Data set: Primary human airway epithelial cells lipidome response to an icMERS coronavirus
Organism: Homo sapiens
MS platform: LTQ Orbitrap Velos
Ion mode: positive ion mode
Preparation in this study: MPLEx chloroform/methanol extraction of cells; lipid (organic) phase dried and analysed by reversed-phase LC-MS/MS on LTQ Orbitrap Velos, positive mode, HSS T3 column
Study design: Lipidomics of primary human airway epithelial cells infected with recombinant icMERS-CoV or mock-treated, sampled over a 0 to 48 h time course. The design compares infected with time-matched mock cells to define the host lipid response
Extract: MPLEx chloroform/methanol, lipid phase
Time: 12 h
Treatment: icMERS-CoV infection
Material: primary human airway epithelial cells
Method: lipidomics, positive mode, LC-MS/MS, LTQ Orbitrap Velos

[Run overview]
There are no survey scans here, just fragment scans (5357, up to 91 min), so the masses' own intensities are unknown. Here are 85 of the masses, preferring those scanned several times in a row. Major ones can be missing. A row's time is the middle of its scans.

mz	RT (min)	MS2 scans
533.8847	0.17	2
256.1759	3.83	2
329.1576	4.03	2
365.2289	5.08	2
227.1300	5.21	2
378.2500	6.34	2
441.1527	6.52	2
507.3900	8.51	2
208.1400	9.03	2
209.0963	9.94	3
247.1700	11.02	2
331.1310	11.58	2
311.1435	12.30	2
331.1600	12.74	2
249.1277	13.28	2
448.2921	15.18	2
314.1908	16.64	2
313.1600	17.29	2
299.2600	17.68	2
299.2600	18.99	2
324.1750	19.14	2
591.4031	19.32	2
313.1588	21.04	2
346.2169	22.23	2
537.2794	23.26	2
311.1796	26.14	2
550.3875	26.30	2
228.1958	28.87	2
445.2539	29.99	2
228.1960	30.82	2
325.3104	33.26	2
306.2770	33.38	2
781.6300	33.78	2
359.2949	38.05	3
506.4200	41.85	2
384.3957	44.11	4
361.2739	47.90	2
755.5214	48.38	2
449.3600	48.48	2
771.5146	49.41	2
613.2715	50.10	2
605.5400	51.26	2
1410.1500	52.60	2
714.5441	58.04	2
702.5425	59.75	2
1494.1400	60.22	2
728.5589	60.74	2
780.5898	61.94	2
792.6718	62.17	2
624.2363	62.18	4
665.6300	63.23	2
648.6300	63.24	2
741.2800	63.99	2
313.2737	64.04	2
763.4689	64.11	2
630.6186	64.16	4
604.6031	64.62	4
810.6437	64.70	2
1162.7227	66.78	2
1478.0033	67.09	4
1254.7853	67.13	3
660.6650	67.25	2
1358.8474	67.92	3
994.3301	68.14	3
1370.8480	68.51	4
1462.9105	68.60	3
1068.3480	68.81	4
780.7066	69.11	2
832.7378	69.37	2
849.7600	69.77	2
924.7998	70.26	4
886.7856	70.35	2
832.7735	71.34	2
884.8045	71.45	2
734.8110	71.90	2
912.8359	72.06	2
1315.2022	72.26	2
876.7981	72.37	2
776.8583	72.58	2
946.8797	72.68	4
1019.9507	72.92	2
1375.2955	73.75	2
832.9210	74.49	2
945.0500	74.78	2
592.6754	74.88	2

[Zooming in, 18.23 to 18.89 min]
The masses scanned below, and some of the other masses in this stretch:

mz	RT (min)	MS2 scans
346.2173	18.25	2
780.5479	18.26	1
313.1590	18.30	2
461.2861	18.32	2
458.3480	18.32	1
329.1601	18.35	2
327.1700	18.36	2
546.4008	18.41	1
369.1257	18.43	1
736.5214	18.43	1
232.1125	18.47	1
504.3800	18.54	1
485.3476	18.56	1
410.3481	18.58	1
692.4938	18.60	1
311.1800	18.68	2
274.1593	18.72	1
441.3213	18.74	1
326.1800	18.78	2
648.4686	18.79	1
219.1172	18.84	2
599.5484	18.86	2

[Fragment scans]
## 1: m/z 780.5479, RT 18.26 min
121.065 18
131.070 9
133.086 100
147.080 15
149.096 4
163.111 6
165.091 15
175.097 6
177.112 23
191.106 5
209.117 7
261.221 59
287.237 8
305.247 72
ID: C40H78NO13+; most likely C40H74O13 as [M+NH4]+. No structure assigned. Estimated probability 0.92.
Fragment ions:
- 305.247: C20H33O2+
- 287.237: C20H31O+
- 261.221: C18H29O+
- 209.117: C12H17O3+
- 191.106: C12H15O2+
- 177.112: C8H17O4+
- 175.097: C8H15O4+
- 165.091: C10H13O2+
- 163.111: C11H15O+
- 149.096: C10H13O+
- 147.080: C10H11O+
- 133.086: C6H13O3+
- 131.070: C6H11O3+
- 121.065: C8H9O+
Possible structures for C40H74O13 [M+NH4]+ (probability):
- 0.21 CCCCCCCCCCc1ccc(OCCOCCOCCOCCOCCOCCOCCOCCOCCOCCOCCOCCO)cc1 (in silico)
- 0.03 CCCCCCCCCc1cc(C)ccc1OCCOCCOCCOCCOCCOCCOCCOCCOCCOCCOCCOCCO
- 0.76 none of these

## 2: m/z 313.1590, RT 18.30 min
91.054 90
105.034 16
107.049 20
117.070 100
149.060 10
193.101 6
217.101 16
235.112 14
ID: Tentative composition C23H21O+. The call may need more than this one scan. Estimated probability 0.65.
Fragment ions:
- 235.112: C17H15O+ (loss of C6H6)
- 217.101: C17H13+ (loss of C6H8O)
- 193.101: C15H13+
- 117.070: C9H9+
- 107.049: C7H7O+
- 105.034: C7H5O+
- 91.054: C7H7+
Possible structures for C23H20O [M+H]+ (probability):
- 0.10 1,3,5-triphenylpent-4-en-1-one, O=C(CC(C=Cc1ccccc1)c1ccccc1)c1ccccc1
- 0.90 none of these

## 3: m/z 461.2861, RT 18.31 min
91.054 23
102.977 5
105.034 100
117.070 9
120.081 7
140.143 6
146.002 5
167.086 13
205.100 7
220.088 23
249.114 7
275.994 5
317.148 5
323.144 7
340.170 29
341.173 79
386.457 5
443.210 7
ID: Low-mass fragments fit 140.143 C9H18N+, 120.081 C8H10N+, 117.070 C9H9+, 91.054 C7H7+. Possible markers: 91.054 (benzyl or tropylium).

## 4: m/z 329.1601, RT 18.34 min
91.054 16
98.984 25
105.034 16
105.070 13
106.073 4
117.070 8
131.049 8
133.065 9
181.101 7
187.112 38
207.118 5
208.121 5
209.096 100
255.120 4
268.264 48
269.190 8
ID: Tentative composition C16H25O7+. The call may need more than this one scan. Estimated probability 0.69.
Fragment ions:
- 209.096: C15H13O+
- 187.112: C13H15O+
- 181.101: C14H13+
- 133.065: C9H9O+
- 131.049: C9H7O+
- 117.070: C9H9+
- 105.070: C8H9+
- 105.034: C7H5O+
- 91.054: C7H7+

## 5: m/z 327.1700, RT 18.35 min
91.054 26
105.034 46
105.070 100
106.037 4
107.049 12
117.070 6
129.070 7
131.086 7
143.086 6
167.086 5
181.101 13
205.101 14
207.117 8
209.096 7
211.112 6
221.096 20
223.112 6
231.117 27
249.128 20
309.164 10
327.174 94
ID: Low-mass fragments fit 143.086 C11H11+, 131.086 C10H11+, 129.070 C10H9+, 117.070 C9H9+, 107.049 C7H7O+, 105.070 C8H9+, 91.054 C7H7+. Possible markers: 91.054 (benzyl or tropylium).

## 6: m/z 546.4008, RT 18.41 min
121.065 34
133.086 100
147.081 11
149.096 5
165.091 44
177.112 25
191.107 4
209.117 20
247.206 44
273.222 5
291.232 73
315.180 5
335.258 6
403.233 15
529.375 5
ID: Tentatively CCCCCCCCCc1ccc(OCCOCCOCCOCCOCCOCCOCCO)cc1 or a related isomer (C29H52O8, [M+NH4]+). Estimated probability 0.51.
Fragment ions:
- 529.375: C29H53O8+ (loss of NH3)
- 403.233: C20H35O8+
- 315.180: C16H27O6+
- 291.232: C19H31O2+
- 273.222: C19H29O+
- 247.206: C17H27O+
- 209.117: C12H17O3+
- 191.107: C12H15O2+
- 165.091: C10H13O2+
- 149.096: C10H13O+
- 147.081: C10H11O+
- 121.065: C8H9O+
Possible structures for C29H52O8 [M+NH4]+ (probability):
- 0.11 CCCCCCCCCc1ccc(OCCOCCOCCOCCOCCOCCOCCO)cc1
- 0.11 CCCCCCC(C)(C)c1ccc(OCCOCCOCCOCCOCCOCCOCCO)cc1
- 0.78 none of these

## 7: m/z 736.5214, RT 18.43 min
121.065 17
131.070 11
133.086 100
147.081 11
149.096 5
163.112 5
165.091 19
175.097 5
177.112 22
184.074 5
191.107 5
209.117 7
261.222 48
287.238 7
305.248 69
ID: C38H74NO12+; most likely C38H70O12 as [M+NH4]+. No structure assigned. Estimated probability 0.86.
Fragment ions:
- 305.248: C20H33O2+
- 287.238: C20H31O+
- 261.222: C18H29O+
- 209.117: C12H17O3+
- 191.107: C12H15O2+
- 177.112: C8H17O4+
- 175.097: C8H15O4+
- 165.091: C10H13O2+
- 163.112: C11H15O+
- 149.096: C10H13O+
- 147.081: C10H11O+
- 133.086: C6H13O3+
- 131.070: C6H11O3+
- 121.065: C8H9O+
Possible structures for C38H70O12 [M+NH4]+ (probability):
- 0.21 CCCCCCCCCCc1ccc(OCCOCCOCCOCCOCCOCCOCCOCCOCCOCCOCCO)cc1 (in silico)
- 0.79 none of these

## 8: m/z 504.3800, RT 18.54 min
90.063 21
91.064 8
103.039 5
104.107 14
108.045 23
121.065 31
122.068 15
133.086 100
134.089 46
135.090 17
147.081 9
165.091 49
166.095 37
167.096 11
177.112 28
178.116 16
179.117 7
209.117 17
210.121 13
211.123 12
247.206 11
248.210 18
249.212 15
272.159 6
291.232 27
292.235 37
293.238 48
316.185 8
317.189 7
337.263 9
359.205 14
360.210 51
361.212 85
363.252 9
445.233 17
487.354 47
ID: Losses from the precursor: NH3 to 487.354. Low-mass fragments fit 108.045 C6H6NO+, 104.107 C5H14NO+, 103.039 C4H7O3+.

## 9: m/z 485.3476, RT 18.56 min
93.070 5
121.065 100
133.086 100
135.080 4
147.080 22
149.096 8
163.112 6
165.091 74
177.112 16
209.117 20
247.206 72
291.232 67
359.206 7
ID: C27H49O7+; most likely C27H48O7 as [M+H]+. No structure assigned. Estimated probability 0.98.
Fragment ions:
- 359.206: C18H31O7+
- 291.232: C19H31O2+
- 247.206: C17H27O+
- 209.117: C12H17O3+
- 165.091: C10H13O2+
- 163.112: C11H15O+
- 149.096: C10H13O+
- 147.080: C10H11O+
- 135.080: C9H11O+
- 121.065: C8H9O+
- 93.070: C7H9+
Possible structures for C27H48O7 [M+H]+ (probability):
- 0.44 CCCCCCCCCc1ccc(OCCOCCOCCOCCOCCOCCO)cc1
- 0.11 CCCCCCC(C)(C)c1ccc(OCCOCCOCCOCCOCCOCCO)cc1
- 0.09 CCCCCCCCCc1ccccc1OCCOCCOCCOCCOCCOCCO
- 0.05 CCC(C)CCC(CC)c1ccc(OCCOCCOCCOCCOCCOCCO)cc1
- 0.31 none of these

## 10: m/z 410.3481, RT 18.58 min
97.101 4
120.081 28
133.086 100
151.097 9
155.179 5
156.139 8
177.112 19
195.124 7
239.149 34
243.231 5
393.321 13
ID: Ion formula C21H48NO6+; adduct and structure open. Estimated probability 1.00.
Fragment ions:
- 393.321: C21H45O6+ (loss of NH3)
- 239.149: C10H23O6+
- 195.124: C8H19O5+
- 156.139: C9H18NO+
- 155.179: C11H23+
- 151.097: C6H15O4+
- 97.101: C7H13+

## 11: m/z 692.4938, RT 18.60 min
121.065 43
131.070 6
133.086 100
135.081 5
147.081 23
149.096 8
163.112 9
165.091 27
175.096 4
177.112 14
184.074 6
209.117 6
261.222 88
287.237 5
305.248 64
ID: C36H70NO11+; most likely C36H66O11 as [M+NH4]+. No structure assigned. Estimated probability 0.92.
Fragment ions:
- 305.248: C20H33O2+
- 287.237: C20H31O+
- 261.222: C18H29O+
- 209.117: C12H17O3+
- 177.112: C8H17O4+
- 175.096: C8H15O4+
- 165.091: C10H13O2+
- 163.112: C11H15O+
- 149.096: C10H13O+
- 147.081: C10H11O+
- 135.081: C9H11O+
- 133.086: C6H13O3+
- 131.070: C6H11O3+
- 121.065: C8H9O+
Possible structures for C36H66O11 [M+NH4]+ (probability):
- 0.19 CCCCCCCCCCc1ccc(OCCOCCOCCOCCOCCOCCOCCOCCOCCOCCO)cc1 (in silico)
- 0.04 CCCCCCCCCCc1ccccc1OCCOCCOCCOCCOCCOCCOCCOCCOCCOCCO
- 0.77 none of these

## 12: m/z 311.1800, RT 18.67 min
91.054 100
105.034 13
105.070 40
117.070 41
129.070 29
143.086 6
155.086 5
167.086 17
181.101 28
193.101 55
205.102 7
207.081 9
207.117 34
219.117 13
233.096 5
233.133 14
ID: Tentative composition C24H23+. Estimated probability 0.50.
Fragment ions:
- 233.133: C18H17+ (loss of C6H6)
- 219.117: C17H15+ (loss of C7H8)
- 207.117: C16H15+
- 205.102: C16H13+
- 193.101: C15H13+
- 181.101: C14H13+
- 167.086: C13H11+
- 155.086: C12H11+
- 143.086: C11H11+
- 129.070: C10H9+
- 117.070: C9H9+
- 105.070: C8H9+
- 91.054: C7H7+

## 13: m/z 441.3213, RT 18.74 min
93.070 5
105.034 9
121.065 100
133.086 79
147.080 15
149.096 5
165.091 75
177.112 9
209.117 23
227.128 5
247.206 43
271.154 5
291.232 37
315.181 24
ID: Tentatively CCCCCCCCCc1ccc(OCCOCCOCCOCCOCCO)cc1 or a related isomer (C25H44O6, [M+H]+). Estimated probability 0.52.
Fragment ions:
- 315.181: C16H27O6+
- 291.232: C19H31O2+
- 271.154: C14H23O5+
- 247.206: C17H27O+
- 227.128: C12H19O4+
- 209.117: C12H17O3+
- 165.091: C10H13O2+
- 149.096: C10H13O+
- 147.080: C10H11O+
- 121.065: C8H9O+
- 105.034: C7H5O+
- 93.070: C7H9+
Possible structures for C25H44O6 [M+H]+ (probability):
- 0.21 CCCCCCCCCc1ccc(OCCOCCOCCOCCOCCO)cc1
- 0.09 CCCCCCC(C)(C)c1ccc(OCCOCCOCCOCCOCCO)cc1
- 0.04 CCC(C)CCC(CC)c1ccc(OCCOCCOCCOCCOCCO)cc1
- 0.66 none of these

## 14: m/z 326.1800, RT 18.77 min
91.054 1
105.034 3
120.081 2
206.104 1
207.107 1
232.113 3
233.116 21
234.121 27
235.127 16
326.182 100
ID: Low-mass fragments fit 120.081 C8H10N+, 91.054 C7H7+.

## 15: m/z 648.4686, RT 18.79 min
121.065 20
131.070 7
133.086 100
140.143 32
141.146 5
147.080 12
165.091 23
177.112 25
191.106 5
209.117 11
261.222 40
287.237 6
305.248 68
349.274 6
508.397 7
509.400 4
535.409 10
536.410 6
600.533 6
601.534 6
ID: Ion formula C34H66NO10+; adduct and structure open. Estimated probability 0.96.
Fragment ions:
- 349.274: C22H37O3+
- 305.248: C20H33O2+
- 287.237: C20H31O+
- 261.222: C18H29O+
- 209.117: C12H17O3+
- 191.106: C12H15O2+
- 165.091: C10H13O2+
- 147.080: C10H11O+
- 131.070: C6H11O3+
- 121.065: C8H9O+

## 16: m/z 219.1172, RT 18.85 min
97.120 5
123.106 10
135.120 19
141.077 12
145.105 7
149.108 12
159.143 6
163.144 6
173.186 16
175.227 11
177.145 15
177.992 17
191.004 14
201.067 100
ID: Unassigned.

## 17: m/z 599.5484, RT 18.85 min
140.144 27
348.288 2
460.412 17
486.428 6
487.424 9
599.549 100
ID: C35H67N8+; most likely C35H66N8 as [M+H]+. No structure assigned. Estimated probability 0.88.
Fragment ions:
- 599.549: C35H67N8+ precursor
- 487.424: C27H51N8+
- 486.428: C28H52N7+
- 460.412: C26H50N7+
- 348.288: C18H34N7+
- 140.144: C9H18N+
Possible structures for C35H66N8 [M+H]+ (probability):
- 0.25 CC(C)(C)CC(C)(C)Nc1nc2nc(n1)N(C1CC(C)(C)NC(C)(C)C1)CCCCCCN2C1CC(C)(C)NC(C)(C)C1
- 0.06 Cc1nc(NC2CCCCC2)nc(N(CCCCCCN(C)C2CC(C)(C)NC(C)(C)C2)C2CC(C)(C)NC(C)(C)C2)n1
- 0.69 none of these

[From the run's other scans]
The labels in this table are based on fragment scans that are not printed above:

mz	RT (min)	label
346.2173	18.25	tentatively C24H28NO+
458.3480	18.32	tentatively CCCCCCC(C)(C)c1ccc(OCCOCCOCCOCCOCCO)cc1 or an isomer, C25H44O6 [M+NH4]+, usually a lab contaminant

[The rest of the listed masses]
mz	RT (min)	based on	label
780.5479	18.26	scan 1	probably C40H74O13 [M+NH4]+
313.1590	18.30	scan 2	tentatively C23H21O+
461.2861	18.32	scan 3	unassigned
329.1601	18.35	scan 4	tentatively C16H25O7+
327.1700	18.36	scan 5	unassigned
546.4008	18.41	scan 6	tentatively CCCCCCCCCc1ccc(OCCOCCOCCOCCOCCOCCOCCO)cc1 or an isomer, C29H52O8 [M+NH4]+, usually a lab contaminant
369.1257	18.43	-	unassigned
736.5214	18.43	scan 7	probably C38H70O12 [M+NH4]+
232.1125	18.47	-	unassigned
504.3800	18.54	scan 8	unassigned
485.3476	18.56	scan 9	probably C27H48O7 [M+H]+, in a PEG-type series, so probably a contaminant
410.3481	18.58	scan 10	C21H48NO6+
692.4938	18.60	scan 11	probably C36H66O11 [M+NH4]+
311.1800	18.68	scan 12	tentatively C24H23+
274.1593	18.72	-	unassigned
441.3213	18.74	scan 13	tentatively CCCCCCCCCc1ccc(OCCOCCOCCOCCOCCO)cc1 or an isomer, C25H44O6 [M+H]+, usually a lab contaminant
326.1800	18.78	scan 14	unassigned
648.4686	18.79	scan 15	C34H66NO10+
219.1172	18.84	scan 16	unassigned
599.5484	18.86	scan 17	probably C35H66N8 [M+H]+